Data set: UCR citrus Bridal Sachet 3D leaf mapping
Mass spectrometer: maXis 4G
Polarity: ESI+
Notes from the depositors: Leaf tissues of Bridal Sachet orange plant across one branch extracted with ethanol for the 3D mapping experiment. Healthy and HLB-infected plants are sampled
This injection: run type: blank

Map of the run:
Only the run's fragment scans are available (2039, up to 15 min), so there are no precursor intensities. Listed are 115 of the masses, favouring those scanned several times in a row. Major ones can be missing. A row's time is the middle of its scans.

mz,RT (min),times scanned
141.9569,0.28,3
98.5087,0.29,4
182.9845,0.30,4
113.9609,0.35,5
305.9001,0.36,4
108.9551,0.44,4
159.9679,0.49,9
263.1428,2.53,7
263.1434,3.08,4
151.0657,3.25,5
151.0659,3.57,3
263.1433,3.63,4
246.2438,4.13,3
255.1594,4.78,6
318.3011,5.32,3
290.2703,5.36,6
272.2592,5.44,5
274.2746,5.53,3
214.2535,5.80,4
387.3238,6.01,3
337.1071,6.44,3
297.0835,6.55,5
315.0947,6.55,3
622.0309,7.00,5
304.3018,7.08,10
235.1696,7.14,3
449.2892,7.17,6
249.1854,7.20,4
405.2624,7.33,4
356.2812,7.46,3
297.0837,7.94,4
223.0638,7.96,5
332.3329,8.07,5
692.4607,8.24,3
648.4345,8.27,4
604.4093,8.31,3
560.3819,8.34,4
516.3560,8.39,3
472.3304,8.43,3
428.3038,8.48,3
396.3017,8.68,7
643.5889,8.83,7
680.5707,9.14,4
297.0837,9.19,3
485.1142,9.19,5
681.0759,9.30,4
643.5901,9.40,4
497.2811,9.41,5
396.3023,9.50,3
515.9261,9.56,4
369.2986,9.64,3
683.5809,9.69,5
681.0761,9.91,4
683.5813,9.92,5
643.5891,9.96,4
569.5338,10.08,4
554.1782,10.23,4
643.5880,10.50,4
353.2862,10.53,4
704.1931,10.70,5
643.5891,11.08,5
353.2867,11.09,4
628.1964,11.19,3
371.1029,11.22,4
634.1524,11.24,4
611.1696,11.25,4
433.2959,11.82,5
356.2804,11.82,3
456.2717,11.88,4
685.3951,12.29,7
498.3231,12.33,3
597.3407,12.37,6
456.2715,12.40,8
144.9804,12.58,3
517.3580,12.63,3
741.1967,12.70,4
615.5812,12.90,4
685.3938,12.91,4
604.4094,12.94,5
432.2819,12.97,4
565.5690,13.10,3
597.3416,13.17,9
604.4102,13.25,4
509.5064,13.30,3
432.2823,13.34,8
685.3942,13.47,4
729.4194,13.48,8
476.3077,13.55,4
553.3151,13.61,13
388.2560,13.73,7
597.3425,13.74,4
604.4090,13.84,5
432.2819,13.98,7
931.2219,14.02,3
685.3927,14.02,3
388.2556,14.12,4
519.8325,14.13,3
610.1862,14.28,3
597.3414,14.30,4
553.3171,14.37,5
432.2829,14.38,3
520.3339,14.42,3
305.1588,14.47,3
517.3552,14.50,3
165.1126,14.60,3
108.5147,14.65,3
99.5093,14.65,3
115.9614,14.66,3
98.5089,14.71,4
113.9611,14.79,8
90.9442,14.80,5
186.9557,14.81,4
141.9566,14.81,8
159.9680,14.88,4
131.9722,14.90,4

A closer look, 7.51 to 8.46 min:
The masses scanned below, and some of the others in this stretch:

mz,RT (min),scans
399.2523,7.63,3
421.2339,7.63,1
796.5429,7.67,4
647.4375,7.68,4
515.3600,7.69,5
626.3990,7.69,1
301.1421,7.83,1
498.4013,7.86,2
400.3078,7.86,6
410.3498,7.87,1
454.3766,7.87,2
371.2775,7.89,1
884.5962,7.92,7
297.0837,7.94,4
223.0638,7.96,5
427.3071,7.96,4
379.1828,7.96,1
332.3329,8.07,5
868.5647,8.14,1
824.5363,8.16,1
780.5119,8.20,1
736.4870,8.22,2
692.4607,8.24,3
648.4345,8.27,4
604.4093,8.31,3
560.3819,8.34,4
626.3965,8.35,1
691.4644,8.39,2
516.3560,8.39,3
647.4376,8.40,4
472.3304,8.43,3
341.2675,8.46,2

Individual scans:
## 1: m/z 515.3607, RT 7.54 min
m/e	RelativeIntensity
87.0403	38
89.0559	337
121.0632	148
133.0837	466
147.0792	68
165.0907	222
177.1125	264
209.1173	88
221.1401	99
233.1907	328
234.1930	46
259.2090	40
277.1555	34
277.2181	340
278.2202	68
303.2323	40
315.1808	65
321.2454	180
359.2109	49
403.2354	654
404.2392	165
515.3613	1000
Best ion formula, uncertain: C28H51O8+. A better scan would help confirm this.

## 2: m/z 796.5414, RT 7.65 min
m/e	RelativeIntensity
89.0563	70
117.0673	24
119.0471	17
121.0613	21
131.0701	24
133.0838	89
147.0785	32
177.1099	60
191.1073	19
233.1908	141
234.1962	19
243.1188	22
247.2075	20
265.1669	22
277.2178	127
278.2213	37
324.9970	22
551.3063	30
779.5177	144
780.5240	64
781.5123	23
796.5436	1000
Tentatively Triton X-100.13, CC(C)(C)CC(C)(C)c1ccc(OCCOCCOCCOCCOCCOCCOCCOCCOCCOCCOCCOCCOCCO)cc1 or a related isomer (C40H74O14, [M+NH4]+). (p = 0.52).
Peak assignments: 131.0701 C6H11O3+; 147.0785 C10H11O+; 191.1073 C12H15O2+; 277.2178 C18H29O2+; 551.3063 C26H47O12+; 779.5177 C40H75O14+ (NH3 lost); 796.5436 C40H78NO14+ (precursor)
Candidates for C40H74O14 [M+NH4]+, with the chance of each: Triton X-100.13, CC(C)(C)CC(C)(C)c1ccc(OCCOCCOCCOCCOCCOCCOCCOCCOCCOCCOCCOCCOCCO)cc1: 0.32; CCCCCCCCc1ccc(OCCOCCOCCOCCOCCOCCOCCOCCOCCOCCOCCOCCOCCO)cc1: 0.11; not listed: 0.57

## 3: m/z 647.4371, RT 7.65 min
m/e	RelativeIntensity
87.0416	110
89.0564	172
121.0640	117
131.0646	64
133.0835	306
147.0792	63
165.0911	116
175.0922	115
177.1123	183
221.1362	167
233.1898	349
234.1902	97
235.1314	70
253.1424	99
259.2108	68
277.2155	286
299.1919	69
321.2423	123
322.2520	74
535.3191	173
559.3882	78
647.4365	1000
Tentatively Oxtoxynol-10, CC(C)(C)CC(C)(C)c1ccc(OCCOCCOCCOCCOCCOCCOCCOCCOCCOCCO)cc1 or a related isomer (C34H62O11, [M+H]+). A better scan would help confirm this. (p = 0.50).
Peak assignments: 147.0792 C10H11O+; 165.0911 C10H13O2+; 221.1362 C10H21O5+; 235.1314 C14H19O3+; 253.1424 C14H21O4+; 277.2155 C18H29O2+; 321.2423 C20H33O3+; 647.4365 C34H63O11+ (precursor)
Candidates for C34H62O11 [M+H]+, with the chance of each: Oxtoxynol-10, CC(C)(C)CC(C)(C)c1ccc(OCCOCCOCCOCCOCCOCCOCCOCCOCCOCCO)cc1: 0.15; not listed: 0.85

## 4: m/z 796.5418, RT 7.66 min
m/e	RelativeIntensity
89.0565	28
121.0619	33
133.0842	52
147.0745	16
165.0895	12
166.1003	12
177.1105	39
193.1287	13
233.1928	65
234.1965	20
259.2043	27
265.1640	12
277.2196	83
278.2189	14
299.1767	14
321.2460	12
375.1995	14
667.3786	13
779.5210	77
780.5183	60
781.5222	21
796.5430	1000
Best ion formula, uncertain: C40H78NO14+. A better scan would help confirm this.

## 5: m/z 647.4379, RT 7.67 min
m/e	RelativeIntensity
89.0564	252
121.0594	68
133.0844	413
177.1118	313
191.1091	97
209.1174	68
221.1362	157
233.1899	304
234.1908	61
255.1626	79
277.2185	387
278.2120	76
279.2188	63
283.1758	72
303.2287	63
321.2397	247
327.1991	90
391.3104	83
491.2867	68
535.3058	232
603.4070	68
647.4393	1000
Best ion formula, uncertain: C34H63O11+. (p = 0.79).
Peak assignments: 209.1174 C12H17O3+; 221.1362 C10H21O5+; 283.1758 C12H27O7+; 303.2287 C20H31O2+; 321.2397 C20H33O3+; 327.1991 C14H31O8+; 491.2867 C24H43O10+; 535.3058 C26H47O11+; 603.4070 C32H59O10+ (C2H4O lost); 647.4393 C34H63O11+ (precursor)
Candidates for C34H62O11 [M+H]+, with the chance of each: Oxtoxynol-10, CC(C)(C)CC(C)(C)c1ccc(OCCOCCOCCOCCOCCOCCOCCOCCOCCOCCO)cc1: 0.13; CC(C)(C)c1ccc(OCCOCCOCCOCCOCCOCCOCCOCCOCCOCCO)c(C(C)(C)C)c1: 0.10; CCCCCCCCc1ccc(OCCOCCOCCOCCOCCOCCOCCOCCOCCOCCO)cc1: 0.04; CCCCCCCCc1ccc(C(O)COCCOCCOCCOCCOCCOCCOCCOCCOCCO)cc1: 0.03; not listed: 0.70

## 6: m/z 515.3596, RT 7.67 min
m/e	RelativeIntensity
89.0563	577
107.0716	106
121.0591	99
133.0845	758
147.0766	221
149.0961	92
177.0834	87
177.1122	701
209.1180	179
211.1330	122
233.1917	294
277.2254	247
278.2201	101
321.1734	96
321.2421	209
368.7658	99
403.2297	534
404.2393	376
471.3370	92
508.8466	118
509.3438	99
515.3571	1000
Ion C28H51O8+, likely [M+H]+ of C28H50O8; structure open. A better scan would help confirm this. (p = 0.76).
Peak assignments: 149.0961 C10H13O+; 209.1180 C12H17O3+; 211.1330 C12H19O3+; 321.2421 C20H33O3+; 403.2297 C20H35O8+; 515.3571 C28H51O8+ (precursor)
Candidates for C28H50O8 [M+H]+, with the chance of each: CC(C)(C)CC(C)(C)c1ccc(OCCOCCOCCOCCOCCOCCOCCO)cc1: 0.21; CCCCCCCCc1ccc(OCCOCCOCCOCCOCCOCCOCCO)cc1: 0.17; CCCCCC(C)(C)c1ccc(OCCOCCOCCOCCOCCOCCOCCO)cc1: 0.05; not listed: 0.57

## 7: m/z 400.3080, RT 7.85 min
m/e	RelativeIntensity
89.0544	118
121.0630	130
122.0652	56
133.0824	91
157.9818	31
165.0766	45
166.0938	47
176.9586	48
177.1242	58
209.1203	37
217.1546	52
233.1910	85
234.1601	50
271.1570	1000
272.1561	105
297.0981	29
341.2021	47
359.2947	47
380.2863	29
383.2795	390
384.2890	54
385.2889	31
Ion formula C22H42NO5+; adduct and structure open. A better scan would help confirm this. Some main peaks are unassigned, so the spectrum may be mixed.

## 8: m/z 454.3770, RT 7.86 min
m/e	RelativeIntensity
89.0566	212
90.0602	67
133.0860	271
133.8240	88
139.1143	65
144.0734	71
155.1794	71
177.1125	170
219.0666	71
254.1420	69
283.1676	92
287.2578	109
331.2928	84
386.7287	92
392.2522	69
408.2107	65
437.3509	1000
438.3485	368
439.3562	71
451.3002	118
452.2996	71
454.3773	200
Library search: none. No confident formula. Neutral losses: NH3 to 437.3509. Low-mass fragments fit 155.1794 C11H23+.

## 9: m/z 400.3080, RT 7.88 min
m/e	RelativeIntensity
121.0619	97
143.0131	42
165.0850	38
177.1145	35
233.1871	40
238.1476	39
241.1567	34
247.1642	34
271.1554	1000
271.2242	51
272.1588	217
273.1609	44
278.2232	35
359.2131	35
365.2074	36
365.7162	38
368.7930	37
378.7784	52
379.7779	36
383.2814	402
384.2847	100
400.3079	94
Ion formula C22H42NO5+; adduct and structure open. A better scan would help confirm this. (p = 0.92).
Peak assignments: 271.1554 C14H23O5+; 271.2242 C16H31O3+; 383.2814 C22H39O5+ (NH3 lost); 400.3079 C22H42NO5+ (precursor)

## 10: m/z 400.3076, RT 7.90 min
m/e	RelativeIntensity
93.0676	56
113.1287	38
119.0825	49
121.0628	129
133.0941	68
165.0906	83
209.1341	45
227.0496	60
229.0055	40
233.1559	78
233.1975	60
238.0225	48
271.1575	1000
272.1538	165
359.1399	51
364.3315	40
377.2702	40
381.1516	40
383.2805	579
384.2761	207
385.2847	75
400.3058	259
Ion formula C22H42NO5+; adduct and structure open. A better scan would help confirm this. Some main peaks are unassigned, so the spectrum may be mixed.

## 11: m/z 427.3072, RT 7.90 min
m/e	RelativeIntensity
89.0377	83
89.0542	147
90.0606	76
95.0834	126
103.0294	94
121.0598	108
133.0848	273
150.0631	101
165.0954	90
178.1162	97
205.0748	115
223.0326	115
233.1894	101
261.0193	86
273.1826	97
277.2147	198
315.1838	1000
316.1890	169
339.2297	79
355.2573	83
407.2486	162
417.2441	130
Ion formula C24H43O6+; adduct and structure open. A better scan would help confirm this. Some main peaks are unassigned, so the spectrum may be mixed.

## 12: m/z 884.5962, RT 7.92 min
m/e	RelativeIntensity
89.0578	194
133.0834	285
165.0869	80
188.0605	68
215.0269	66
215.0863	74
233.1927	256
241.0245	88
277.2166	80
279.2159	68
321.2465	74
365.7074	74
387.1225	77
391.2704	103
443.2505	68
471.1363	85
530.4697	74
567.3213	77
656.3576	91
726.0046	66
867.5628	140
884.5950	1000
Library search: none. No confident formula. Neutral losses: NH3 to 867.5628. Low-mass fragments fit 89.0578 C4H9O2+.

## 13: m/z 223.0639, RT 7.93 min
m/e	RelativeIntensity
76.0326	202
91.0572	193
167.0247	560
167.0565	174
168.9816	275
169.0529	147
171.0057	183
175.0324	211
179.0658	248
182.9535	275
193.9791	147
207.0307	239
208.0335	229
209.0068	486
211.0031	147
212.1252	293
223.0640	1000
Likely siloxane background ion. A better scan would help confirm this. (p = 0.93)

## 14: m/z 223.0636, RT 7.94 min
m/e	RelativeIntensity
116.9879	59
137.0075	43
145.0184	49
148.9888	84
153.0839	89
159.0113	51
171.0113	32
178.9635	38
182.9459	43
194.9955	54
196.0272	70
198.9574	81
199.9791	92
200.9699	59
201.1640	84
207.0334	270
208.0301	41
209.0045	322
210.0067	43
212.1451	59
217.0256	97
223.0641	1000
Likely siloxane background ion. A better scan would help confirm this. (p = 0.93)

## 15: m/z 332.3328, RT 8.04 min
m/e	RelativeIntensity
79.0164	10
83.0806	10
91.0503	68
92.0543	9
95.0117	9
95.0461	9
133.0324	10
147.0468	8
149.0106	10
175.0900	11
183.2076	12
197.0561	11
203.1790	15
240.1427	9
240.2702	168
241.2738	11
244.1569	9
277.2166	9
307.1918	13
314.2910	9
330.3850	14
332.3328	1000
Best ion formula, uncertain: C23H42N+.

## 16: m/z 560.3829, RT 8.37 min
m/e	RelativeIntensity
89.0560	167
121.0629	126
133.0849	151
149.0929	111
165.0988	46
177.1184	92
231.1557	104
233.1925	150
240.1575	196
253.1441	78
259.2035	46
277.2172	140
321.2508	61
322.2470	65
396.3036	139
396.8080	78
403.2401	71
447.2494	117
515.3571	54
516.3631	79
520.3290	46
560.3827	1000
Best ion formula, uncertain: C29H54NO9+. A better scan would help confirm this. (p = 0.90).
Peak assignments: 240.1575 C13H22NO3+; 253.1441 C14H21O4+; 259.2035 C18H27O+; 277.2172 C18H29O2+; 515.3571 C28H51O8+ (CH3NO lost); 560.3827 C29H54NO9+ (precursor)

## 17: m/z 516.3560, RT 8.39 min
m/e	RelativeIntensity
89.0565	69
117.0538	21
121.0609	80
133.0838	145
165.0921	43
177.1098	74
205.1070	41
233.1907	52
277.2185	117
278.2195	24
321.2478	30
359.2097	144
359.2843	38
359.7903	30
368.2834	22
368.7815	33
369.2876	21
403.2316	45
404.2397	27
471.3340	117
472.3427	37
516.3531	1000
Best ion formula, uncertain: C28H51O8+. The selected precursor is its M+1 isotope peak.

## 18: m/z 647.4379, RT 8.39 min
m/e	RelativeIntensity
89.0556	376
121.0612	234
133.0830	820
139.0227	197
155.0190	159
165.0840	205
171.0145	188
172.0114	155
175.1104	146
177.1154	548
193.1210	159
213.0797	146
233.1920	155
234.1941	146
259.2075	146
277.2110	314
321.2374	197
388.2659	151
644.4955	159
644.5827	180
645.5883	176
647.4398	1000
Best ion formula, uncertain: C34H63O11+. A better scan would help confirm this. Some main peaks are unassigned, so the spectrum may be mixed.

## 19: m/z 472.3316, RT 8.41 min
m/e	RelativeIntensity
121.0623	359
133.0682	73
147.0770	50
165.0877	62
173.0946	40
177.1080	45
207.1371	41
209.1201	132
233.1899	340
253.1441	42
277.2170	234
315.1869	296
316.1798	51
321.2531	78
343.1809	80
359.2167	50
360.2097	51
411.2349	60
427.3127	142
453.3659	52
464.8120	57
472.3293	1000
Best ion formula, uncertain: C26H47O7+. The selected precursor is its M+1 isotope peak.

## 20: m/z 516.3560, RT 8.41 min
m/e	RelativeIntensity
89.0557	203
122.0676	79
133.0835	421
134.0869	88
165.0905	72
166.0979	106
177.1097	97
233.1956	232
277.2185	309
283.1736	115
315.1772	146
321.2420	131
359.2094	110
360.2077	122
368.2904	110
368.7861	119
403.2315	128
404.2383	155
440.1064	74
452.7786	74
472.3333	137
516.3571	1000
Best ion formula, uncertain: C28H51O8+. The selected precursor is its M+1 isotope peak.

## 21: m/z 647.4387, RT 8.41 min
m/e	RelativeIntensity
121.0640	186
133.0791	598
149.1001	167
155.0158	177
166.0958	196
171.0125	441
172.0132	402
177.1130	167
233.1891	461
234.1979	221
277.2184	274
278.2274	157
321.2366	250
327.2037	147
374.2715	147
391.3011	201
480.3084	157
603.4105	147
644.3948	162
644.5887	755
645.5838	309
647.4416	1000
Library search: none. No confident formula.

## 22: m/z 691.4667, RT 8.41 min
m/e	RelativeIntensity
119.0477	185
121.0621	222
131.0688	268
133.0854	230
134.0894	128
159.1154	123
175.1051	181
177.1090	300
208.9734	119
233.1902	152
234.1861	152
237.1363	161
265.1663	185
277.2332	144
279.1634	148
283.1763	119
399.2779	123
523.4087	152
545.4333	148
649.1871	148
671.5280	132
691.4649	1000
Best ion formula, uncertain: C36H67O12+. A better scan would help confirm this.

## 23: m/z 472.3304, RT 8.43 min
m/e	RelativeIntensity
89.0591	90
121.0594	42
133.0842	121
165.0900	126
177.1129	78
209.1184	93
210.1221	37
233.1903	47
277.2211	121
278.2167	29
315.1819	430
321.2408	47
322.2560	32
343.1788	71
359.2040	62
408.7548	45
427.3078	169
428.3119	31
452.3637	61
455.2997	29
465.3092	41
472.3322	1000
Best ion formula, uncertain: C26H47O7+. The selected precursor is its M+1 isotope peak. (p = 0.74)

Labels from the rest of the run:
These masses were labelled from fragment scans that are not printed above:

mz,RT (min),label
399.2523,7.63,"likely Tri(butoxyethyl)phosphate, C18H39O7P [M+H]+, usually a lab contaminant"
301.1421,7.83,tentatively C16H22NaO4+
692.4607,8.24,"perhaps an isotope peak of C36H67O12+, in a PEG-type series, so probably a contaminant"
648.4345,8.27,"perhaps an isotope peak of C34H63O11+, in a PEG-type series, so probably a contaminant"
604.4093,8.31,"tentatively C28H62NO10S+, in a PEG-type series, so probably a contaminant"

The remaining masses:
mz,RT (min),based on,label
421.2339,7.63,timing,"probably [M+Na]+ of the molecule that gives 399.2523 (likely Tri(butoxyethyl)phosphate), usually a lab contaminant"
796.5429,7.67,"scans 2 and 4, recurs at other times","tentatively Triton X-100.13 or an isomer, C40H74O14 [M+NH4]+, usually a lab contaminant (perhaps background, or a peak's tail)"
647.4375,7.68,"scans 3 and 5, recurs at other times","tentatively Oxtoxynol-10 or an isomer, C34H62O11 [M+H]+, usually a lab contaminant (perhaps background, or a peak's tail)"
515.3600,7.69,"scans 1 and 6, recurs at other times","probably C28H50O8 [M+H]+ (perhaps background, or a peak's tail)"
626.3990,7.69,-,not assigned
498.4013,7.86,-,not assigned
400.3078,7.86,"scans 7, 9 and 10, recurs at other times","probably C22H42NO5+ (the spectrum may be mixed) (perhaps background, or a peak's tail)"
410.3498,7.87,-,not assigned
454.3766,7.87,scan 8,not assigned
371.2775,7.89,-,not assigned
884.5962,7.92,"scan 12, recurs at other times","not assigned (perhaps background, or a peak's tail)"
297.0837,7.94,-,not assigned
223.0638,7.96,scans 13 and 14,probably a siloxane background ion
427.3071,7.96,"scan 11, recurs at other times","probably C24H43O6+ (the spectrum may be mixed) (perhaps background, or a peak's tail)"
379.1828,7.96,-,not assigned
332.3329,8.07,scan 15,tentatively C23H42N+
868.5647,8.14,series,"likely an ethoxylated polymer, in a series with steps of C2H4O"
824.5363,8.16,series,"likely an ethoxylated polymer, in a series with steps of C2H4O"
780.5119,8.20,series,"likely an ethoxylated polymer, in a series with steps of C2H4O"
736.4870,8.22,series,"likely an ethoxylated polymer, in a series with steps of C2H4O"
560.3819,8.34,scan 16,"tentatively C29H54NO9+, in a PEG-type series, so probably a contaminant"
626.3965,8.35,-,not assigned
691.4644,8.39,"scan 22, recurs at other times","tentatively C36H67O12+ (perhaps background, or a peak's tail)"
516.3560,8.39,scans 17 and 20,"perhaps an isotope peak of C28H51O8+, in a PEG-type series, so probably a contaminant"
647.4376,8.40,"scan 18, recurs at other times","tentatively C34H63O11+ (the spectrum may be mixed) (perhaps background, or a peak's tail)"
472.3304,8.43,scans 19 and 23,"perhaps an isotope peak of C26H47O7+, in a PEG-type series, so probably a contaminant"
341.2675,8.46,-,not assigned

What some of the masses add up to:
- At 7.63 min, 2 masses probably come from one molecule, likely Tri(butoxyethyl)phosphate (C18H39O7P), usually a lab contaminant: 399.2523 [M+H]+ and 421.2339 [M+Na]+.